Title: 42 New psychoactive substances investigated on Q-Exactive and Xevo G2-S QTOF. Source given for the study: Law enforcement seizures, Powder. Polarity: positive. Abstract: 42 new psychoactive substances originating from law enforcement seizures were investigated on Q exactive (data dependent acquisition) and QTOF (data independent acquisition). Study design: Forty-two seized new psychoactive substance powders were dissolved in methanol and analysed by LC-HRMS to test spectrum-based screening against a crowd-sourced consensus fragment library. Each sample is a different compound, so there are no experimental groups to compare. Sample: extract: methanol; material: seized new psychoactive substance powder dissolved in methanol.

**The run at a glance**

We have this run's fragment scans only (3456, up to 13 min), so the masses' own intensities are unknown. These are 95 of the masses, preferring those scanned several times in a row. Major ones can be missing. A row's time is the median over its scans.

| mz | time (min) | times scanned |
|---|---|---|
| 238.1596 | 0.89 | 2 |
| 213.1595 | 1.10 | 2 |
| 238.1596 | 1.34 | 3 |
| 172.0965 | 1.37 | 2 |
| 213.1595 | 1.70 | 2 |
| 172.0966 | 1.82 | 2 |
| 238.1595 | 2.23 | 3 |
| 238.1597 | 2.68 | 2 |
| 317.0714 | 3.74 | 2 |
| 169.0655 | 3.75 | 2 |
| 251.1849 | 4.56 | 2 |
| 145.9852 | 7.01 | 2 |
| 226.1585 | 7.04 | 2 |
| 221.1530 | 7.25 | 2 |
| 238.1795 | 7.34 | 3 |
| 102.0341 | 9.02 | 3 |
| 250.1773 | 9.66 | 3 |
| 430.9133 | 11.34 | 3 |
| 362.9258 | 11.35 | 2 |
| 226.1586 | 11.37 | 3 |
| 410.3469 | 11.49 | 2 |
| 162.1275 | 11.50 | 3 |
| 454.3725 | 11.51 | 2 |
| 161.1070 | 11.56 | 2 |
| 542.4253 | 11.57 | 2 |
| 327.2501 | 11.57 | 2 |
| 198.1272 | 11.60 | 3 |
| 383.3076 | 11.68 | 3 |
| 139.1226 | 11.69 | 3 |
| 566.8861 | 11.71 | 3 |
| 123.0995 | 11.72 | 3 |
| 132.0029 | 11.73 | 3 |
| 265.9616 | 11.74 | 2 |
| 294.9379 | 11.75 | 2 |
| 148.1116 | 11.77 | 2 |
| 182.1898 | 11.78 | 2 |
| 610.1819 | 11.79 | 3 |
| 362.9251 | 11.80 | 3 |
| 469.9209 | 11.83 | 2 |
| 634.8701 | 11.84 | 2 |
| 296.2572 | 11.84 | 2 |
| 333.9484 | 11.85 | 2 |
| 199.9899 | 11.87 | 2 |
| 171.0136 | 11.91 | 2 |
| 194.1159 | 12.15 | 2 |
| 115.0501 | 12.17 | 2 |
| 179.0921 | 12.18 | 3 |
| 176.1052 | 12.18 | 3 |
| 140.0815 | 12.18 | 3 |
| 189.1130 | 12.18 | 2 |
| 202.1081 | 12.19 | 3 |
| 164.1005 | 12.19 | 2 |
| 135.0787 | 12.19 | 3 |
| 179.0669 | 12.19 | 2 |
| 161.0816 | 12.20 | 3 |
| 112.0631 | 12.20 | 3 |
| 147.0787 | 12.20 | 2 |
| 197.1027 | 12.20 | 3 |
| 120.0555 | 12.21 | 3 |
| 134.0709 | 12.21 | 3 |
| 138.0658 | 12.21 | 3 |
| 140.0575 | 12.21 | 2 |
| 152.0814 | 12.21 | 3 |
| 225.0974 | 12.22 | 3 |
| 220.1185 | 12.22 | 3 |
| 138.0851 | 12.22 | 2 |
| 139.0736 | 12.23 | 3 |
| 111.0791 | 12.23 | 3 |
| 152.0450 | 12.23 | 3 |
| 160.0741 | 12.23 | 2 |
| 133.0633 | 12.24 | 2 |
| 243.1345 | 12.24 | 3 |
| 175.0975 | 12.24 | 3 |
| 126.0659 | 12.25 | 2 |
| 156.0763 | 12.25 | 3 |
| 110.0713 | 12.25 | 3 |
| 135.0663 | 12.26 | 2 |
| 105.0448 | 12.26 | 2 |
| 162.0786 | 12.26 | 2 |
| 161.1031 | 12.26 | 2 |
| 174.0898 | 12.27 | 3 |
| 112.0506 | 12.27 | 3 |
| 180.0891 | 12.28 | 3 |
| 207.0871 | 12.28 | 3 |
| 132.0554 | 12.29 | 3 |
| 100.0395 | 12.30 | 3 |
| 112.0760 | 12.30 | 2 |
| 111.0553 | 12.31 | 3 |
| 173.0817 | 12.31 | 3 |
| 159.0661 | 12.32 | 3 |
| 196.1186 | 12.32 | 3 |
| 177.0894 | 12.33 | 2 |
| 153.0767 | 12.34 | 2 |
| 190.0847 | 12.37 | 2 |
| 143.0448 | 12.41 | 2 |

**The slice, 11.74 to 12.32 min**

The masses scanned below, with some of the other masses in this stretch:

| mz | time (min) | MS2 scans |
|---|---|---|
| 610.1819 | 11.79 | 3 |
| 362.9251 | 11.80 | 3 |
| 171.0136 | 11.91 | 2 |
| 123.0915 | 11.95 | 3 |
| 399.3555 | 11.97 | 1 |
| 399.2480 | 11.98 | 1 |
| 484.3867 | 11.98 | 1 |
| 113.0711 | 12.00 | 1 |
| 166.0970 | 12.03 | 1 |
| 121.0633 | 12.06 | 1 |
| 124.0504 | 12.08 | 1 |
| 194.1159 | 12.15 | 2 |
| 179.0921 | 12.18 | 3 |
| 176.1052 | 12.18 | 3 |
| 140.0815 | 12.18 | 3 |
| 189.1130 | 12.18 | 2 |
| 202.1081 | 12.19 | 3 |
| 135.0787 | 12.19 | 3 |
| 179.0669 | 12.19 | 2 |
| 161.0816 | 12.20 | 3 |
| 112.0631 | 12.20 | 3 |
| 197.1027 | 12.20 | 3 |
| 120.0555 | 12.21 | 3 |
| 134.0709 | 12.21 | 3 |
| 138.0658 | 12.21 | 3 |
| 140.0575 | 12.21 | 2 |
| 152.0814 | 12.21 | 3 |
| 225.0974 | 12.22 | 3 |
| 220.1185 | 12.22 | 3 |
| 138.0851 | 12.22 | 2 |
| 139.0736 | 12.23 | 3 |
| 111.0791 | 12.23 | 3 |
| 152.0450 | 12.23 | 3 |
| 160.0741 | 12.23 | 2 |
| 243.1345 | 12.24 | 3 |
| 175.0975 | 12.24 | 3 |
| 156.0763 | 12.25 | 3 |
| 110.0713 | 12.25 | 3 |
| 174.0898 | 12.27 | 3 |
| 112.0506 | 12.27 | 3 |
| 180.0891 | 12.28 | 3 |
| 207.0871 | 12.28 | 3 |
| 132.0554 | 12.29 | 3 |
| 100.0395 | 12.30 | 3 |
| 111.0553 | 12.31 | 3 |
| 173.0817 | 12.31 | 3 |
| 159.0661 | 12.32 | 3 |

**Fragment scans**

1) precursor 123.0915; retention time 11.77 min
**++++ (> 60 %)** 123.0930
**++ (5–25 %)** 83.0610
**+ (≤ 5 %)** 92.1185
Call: Ion formula C7H11N2+; adduct and structure open. Estimated probability 0.99.
Assigned peaks: 123.0930: C7H11N2+ precursor; 83.0610: C4H7N2+ loss of C3H4

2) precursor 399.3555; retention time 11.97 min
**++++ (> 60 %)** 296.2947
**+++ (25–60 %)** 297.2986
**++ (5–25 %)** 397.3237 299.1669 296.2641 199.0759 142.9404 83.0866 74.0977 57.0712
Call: Tentatively pendecamaine, CCCCCCCCCCCCCCCC(=O)NCCC[N+](C)(C)CC(=O)[O-] or a related isomer (C23H46N2O3, [M+H]+). Estimated probability 0.67.
Assigned peaks: 296.2947: C19H38NO+; 83.0866: C6H11+; 74.0977: C4H12N+; 57.0712: C4H9+

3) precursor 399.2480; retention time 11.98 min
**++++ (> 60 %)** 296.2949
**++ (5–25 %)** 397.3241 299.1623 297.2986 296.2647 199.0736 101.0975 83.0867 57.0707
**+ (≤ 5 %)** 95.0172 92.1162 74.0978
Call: Ion formula C18H40O7P+; adduct and structure open.

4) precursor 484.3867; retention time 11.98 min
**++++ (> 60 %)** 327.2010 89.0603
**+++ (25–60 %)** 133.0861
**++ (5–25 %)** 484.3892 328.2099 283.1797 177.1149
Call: C24H54NO8+; most likely C24H50O8 as [M+NH4]+. No structure assigned. Estimated probability 0.82. Likely class: Organooxygen compounds.
Assigned peaks: 484.3892: C24H54NO8+ precursor; 327.2010: C14H31O8+; 133.0861: C6H13O3+; 89.0603: C4H9O2+
Possible structures for C24H50O8 [M+NH4]+ (probability): 0.07 CCCCCCCCC(C)OCCOCCOCCOCCOCCOCCOCCO (in silico); 0.05 CCCCCCCCCCOCCOCCOCCOCCOCCOCCOCCO; 0.05 CCCCCCC(CCC)OCCOCCOCCOCCOCCOCCOCCO; 0.04 CCCCCC(CCCC)OCCOCCOCCOCCOCCOCCOCCO; 0.03 CCCCCCCC(CC)OCCOCCOCCOCCOCCOCCOCCO (in silico); 0.76 not listed

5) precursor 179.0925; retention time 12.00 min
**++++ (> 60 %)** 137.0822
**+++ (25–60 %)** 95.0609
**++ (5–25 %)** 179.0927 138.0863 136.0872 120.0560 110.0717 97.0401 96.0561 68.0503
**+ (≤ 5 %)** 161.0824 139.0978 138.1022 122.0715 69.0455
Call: C8H11N4O+; most likely C8H10N4O as [M+H]+. No structure assigned. Estimated probability 0.84.
Assigned peaks: 179.0927: C8H11N4O+ precursor; 161.0824: C8H9N4+ loss of H2O; 137.0822: C6H9N4+ loss of C2H2O; 136.0872: C7H10N3+ loss of HNCO; 122.0715: C6H8N3+ loss of C2H3NO; 120.0560: C6H6N3+ loss of C2H5NO; 110.0717: C5H8N3+ loss of C3H3NO; 97.0401: C4H5N2O+ loss of C4H6N2; 96.0561: C4H6N3+ loss of C4H5NO; 95.0609: C5H7N2+ loss of C3H4N2O; 69.0455: C3H5N2+; 68.0503: C4H6N+

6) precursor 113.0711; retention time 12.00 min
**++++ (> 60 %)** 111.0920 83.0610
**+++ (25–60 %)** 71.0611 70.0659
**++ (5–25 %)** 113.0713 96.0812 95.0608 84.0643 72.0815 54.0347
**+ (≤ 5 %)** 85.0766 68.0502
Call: C5H9N2O+; most likely C5H8N2O as [M+H]+. No structure assigned. Estimated probability 0.83.
Assigned peaks: 113.0713: C5H9N2O+ precursor; 95.0608: C5H7N2+ loss of H2O; 85.0766: C4H9N2+ loss of CO; 83.0610: C4H7N2+ loss of CH2O; 71.0611: C3H7N2+ loss of C2H2O; 70.0659: C4H8N+ loss of HNCO; 68.0502: C4H6N+ loss of CH3NO; 54.0347: C3H4N+ loss of C2H5NO

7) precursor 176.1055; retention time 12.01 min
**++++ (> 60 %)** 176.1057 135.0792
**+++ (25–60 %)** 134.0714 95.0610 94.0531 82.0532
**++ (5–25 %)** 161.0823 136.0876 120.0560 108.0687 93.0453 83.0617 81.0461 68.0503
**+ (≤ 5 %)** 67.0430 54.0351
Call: Low-mass fragments fit 83.0617 C4H7N2+, 68.0503 C4H6N+. No formula scored well. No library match.

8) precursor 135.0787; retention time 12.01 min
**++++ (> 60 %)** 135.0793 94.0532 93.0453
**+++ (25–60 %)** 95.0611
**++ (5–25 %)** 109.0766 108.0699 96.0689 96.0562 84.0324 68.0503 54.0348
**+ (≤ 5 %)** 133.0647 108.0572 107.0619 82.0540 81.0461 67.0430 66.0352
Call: Low-mass fragments fit 95.0611 C5H7N2+, 68.0503 C4H6N+. No formula scored well. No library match.

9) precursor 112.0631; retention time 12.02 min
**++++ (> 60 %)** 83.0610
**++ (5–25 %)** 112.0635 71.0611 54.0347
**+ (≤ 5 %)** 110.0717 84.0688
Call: Low-mass fragments fit 83.0610 C4H7N2+, 71.0611 C3H7N2+, 54.0347 C3H4N+. No formula scored well. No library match.

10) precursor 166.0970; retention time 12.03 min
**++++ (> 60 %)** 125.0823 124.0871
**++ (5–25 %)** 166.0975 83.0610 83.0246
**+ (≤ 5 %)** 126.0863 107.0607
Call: C8H12N3O+; most likely C8H11N3O as [M+H]+. No structure assigned.

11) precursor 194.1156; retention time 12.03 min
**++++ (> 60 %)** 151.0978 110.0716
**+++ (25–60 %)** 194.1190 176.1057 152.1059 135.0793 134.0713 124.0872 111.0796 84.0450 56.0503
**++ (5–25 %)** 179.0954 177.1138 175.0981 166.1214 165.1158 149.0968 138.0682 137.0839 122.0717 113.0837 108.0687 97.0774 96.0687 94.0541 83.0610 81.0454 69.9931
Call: Best ion formula, uncertain: C11H16NO2+. This ion alone may not settle the call.

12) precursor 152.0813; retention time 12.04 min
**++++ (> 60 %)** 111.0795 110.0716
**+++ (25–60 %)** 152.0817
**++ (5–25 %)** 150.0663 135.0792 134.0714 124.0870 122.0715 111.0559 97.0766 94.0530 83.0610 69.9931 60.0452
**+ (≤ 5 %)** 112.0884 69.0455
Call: Best ion formula, uncertain: C7H10N3O+. Estimated probability 0.80.
Assigned peaks: 152.0817: C7H10N3O+ precursor; 134.0714: C7H8N3+ loss of H2O; 124.0870: C6H10N3+ loss of CO; 122.0715: C6H8N3+ loss of CH2O; 111.0559: C5H7N2O+ loss of C2H3N; 110.0716: C5H8N3+ loss of C2H2O; 97.0766: C5H9N2+ loss of C2HNO; 83.0610: C4H7N2+ loss of C3H3NO; 69.0455: C3H5N2+ loss of C4H5NO; 60.0452: C2H6NO+ loss of C5H4N2

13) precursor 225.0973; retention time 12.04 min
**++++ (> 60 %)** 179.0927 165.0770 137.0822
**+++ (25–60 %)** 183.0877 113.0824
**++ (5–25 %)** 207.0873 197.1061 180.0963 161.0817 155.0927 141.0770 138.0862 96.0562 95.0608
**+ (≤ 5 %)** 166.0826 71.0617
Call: C9H13N4O3+; most likely C9H12N4O3 as [M+H]+. No structure assigned. Estimated probability 0.85.
Assigned peaks: 207.0873: C9H11N4O2+ loss of H2O; 183.0877: C7H11N4O2+ loss of C2H2O; 179.0927: C8H11N4O+ loss of CH2O2; 165.0770: C7H9N4O+ loss of C2H4O2; 161.0817: C8H9N4+ loss of CH2O2 + H2O; 155.0927: C6H11N4O+ loss of C3H2O2; 141.0770: C5H9N4O+ loss of C4H4O2; 137.0822: C6H9N4+ loss of C3H4O3; 113.0824: C4H9N4+; 96.0562: C4H6N3+; 95.0608: C5H7N2+; 71.0617: C3H7N2+

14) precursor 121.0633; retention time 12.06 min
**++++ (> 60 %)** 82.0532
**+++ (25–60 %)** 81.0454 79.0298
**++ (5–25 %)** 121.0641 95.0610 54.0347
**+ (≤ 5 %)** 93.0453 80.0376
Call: Low-mass fragments fit 81.0454 C4H5N2+, 54.0347 C3H4N+. No formula scored well. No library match.

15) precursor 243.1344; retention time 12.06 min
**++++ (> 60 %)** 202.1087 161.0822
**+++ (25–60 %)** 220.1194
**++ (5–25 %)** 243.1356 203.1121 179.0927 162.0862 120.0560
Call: Ion formula C12H15N6+; adduct and structure open. This ion alone may not settle the call. Estimated probability 0.96.
Assigned peaks: 243.1356: C12H15N6+ precursor; 202.1087: C10H12N5+ loss of C2H3N; 161.0822: C8H9N4+ loss of C4H6N2; 120.0560: C6H6N3+

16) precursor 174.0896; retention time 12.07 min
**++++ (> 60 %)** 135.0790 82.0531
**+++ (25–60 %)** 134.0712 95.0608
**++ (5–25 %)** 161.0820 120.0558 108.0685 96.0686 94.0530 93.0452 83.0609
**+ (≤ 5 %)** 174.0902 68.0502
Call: Low-mass fragments fit 95.0608 C5H7N2+, 83.0609 C4H7N2+. No formula scored well. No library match.

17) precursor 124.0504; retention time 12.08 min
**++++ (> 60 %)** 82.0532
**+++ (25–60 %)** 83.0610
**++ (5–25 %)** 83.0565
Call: C5H6N3O+; most likely C5H5N3O as [M+H]+. No structure assigned. Estimated probability 0.75.
Possible structures for C5H5N3O [M+H]+ (probability): 0.16 Pyrazinamide, NC(=O)c1cnccn1; 0.03 5-(isocyanatomethyl)-1H-imidazole, O=C=NCc1cnc[nH]1; 0.81 not listed

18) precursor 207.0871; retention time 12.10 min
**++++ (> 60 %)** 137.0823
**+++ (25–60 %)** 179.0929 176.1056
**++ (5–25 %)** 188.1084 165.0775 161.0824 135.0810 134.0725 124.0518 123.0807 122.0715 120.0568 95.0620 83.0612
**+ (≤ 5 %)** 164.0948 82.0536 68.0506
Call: Elutes with scan 13, and the two masses fit one molecule, C9H12N4O3, as [M+H]+ there and [M+H-H2O]+ here. So this ion is probably C9H11N4O2+.
Assigned peaks: 179.0929: C8H11N4O+ loss of CO; 165.0775: C7H9N4O+ loss of C2H2O; 161.0824: C8H9N4+ loss of CH2O2; 137.0823: C6H9N4+ loss of C3H2O2; 134.0725: C7H8N3+ loss of C2H3NO2; 124.0518: C5H6N3O+ loss of C4H5NO; 122.0715: C6H8N3+ loss of C3H3NO2; 120.0568: C6H6N3+ loss of C3H5NO2; 95.0620: C5H7N2+; 83.0612: C4H7N2+; 68.0506: C4H6N+

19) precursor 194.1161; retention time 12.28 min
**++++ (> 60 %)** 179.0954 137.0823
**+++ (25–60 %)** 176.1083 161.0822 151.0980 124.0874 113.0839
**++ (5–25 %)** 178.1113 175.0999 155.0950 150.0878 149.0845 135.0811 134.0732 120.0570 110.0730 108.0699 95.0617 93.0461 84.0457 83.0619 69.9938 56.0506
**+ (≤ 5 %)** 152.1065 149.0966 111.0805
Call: C11H16NO2+; most likely C11H15NO2 as [M+H]+. No structure assigned. Estimated probability 0.83.
Assigned peaks: 176.1083: C11H14NO+ loss of H2O; 152.1065: C9H14NO+ loss of C2H2O; 149.0966: C10H13O+ loss of CH3NO; 135.0811: C9H11O+ loss of C2H5NO; 111.0805: C7H11O+ loss of C4H5NO; 84.0457: C4H6NO+; 69.9938: C2NO2+; 56.0506: C3H6N+

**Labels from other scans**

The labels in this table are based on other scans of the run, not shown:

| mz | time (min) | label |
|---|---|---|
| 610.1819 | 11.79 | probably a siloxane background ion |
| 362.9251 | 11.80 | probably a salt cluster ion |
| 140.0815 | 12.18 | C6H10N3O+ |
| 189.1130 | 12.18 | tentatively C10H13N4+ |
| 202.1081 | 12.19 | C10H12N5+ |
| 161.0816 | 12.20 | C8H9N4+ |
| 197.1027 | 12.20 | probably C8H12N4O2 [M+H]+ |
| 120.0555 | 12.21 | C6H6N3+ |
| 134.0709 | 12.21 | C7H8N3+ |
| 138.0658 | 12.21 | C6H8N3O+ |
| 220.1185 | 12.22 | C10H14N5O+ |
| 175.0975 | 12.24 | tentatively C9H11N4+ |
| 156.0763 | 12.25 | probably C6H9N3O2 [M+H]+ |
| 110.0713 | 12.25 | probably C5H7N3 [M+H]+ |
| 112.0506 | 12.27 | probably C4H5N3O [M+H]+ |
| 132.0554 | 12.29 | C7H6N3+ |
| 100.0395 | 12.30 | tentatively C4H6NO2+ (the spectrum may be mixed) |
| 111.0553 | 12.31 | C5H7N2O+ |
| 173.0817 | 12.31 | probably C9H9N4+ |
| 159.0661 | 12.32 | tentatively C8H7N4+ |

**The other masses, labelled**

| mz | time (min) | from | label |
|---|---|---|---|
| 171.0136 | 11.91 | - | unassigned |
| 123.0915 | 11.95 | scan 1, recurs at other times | C7H11N2+ (perhaps background, or a peak's tail) |
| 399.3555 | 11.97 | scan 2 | tentatively pendecamaine or an isomer, C23H46N2O3 [M+H]+, usually a lab contaminant |
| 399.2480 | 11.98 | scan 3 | probably C18H40O7P+ |
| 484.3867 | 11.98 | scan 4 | probably C24H50O8 [M+NH4]+ |
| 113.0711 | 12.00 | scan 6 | probably C5H8N2O [M+H]+ |
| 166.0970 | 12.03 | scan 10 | probably C8H11N3O [M+H]+ |
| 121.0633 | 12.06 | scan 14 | unassigned |
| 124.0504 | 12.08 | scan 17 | probably C5H5N3O [M+H]+ |
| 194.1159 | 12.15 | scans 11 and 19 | probably C11H15NO2 [M+H]+ |
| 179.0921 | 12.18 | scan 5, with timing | probably [M+H-H2O]+ of the molecule that gives 197.1027 (C8H12N4O2) |
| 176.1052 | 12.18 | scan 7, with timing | probably [M+H-H2O]+ of the molecule that gives 194.1159 (C11H15NO2) |
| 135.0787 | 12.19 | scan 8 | unassigned |
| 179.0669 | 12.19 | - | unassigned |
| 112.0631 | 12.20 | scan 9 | unassigned |
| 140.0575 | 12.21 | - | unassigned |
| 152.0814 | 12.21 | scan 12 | tentatively C7H10N3O+ |
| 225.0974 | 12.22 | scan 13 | probably C9H12N4O3 [M+H]+ |
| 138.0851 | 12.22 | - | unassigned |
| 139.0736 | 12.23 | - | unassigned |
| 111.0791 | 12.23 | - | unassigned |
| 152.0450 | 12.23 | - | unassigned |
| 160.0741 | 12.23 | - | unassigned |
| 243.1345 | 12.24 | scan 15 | probably C12H15N6+ |
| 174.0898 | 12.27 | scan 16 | unassigned |
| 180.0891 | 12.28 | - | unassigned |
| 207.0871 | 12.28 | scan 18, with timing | probably [M+H-H2O]+ of the molecule that gives 225.0974 (C9H12N4O3) |

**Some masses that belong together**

- At 12.15 min, 2 masses probably come from one molecule, C11H15NO2: 194.1159 [M+H]+ and 176.1052 [M+H-H2O]+.
- At 12.20 min, 2 masses probably come from one molecule, C8H12N4O2: 197.1027 [M+H]+ and 179.0921 [M+H-H2O]+.
- At 12.22 min, 2 masses probably come from one molecule, C9H12N4O3: 225.0974 [M+H]+ and 207.0871 [M+H-H2O]+.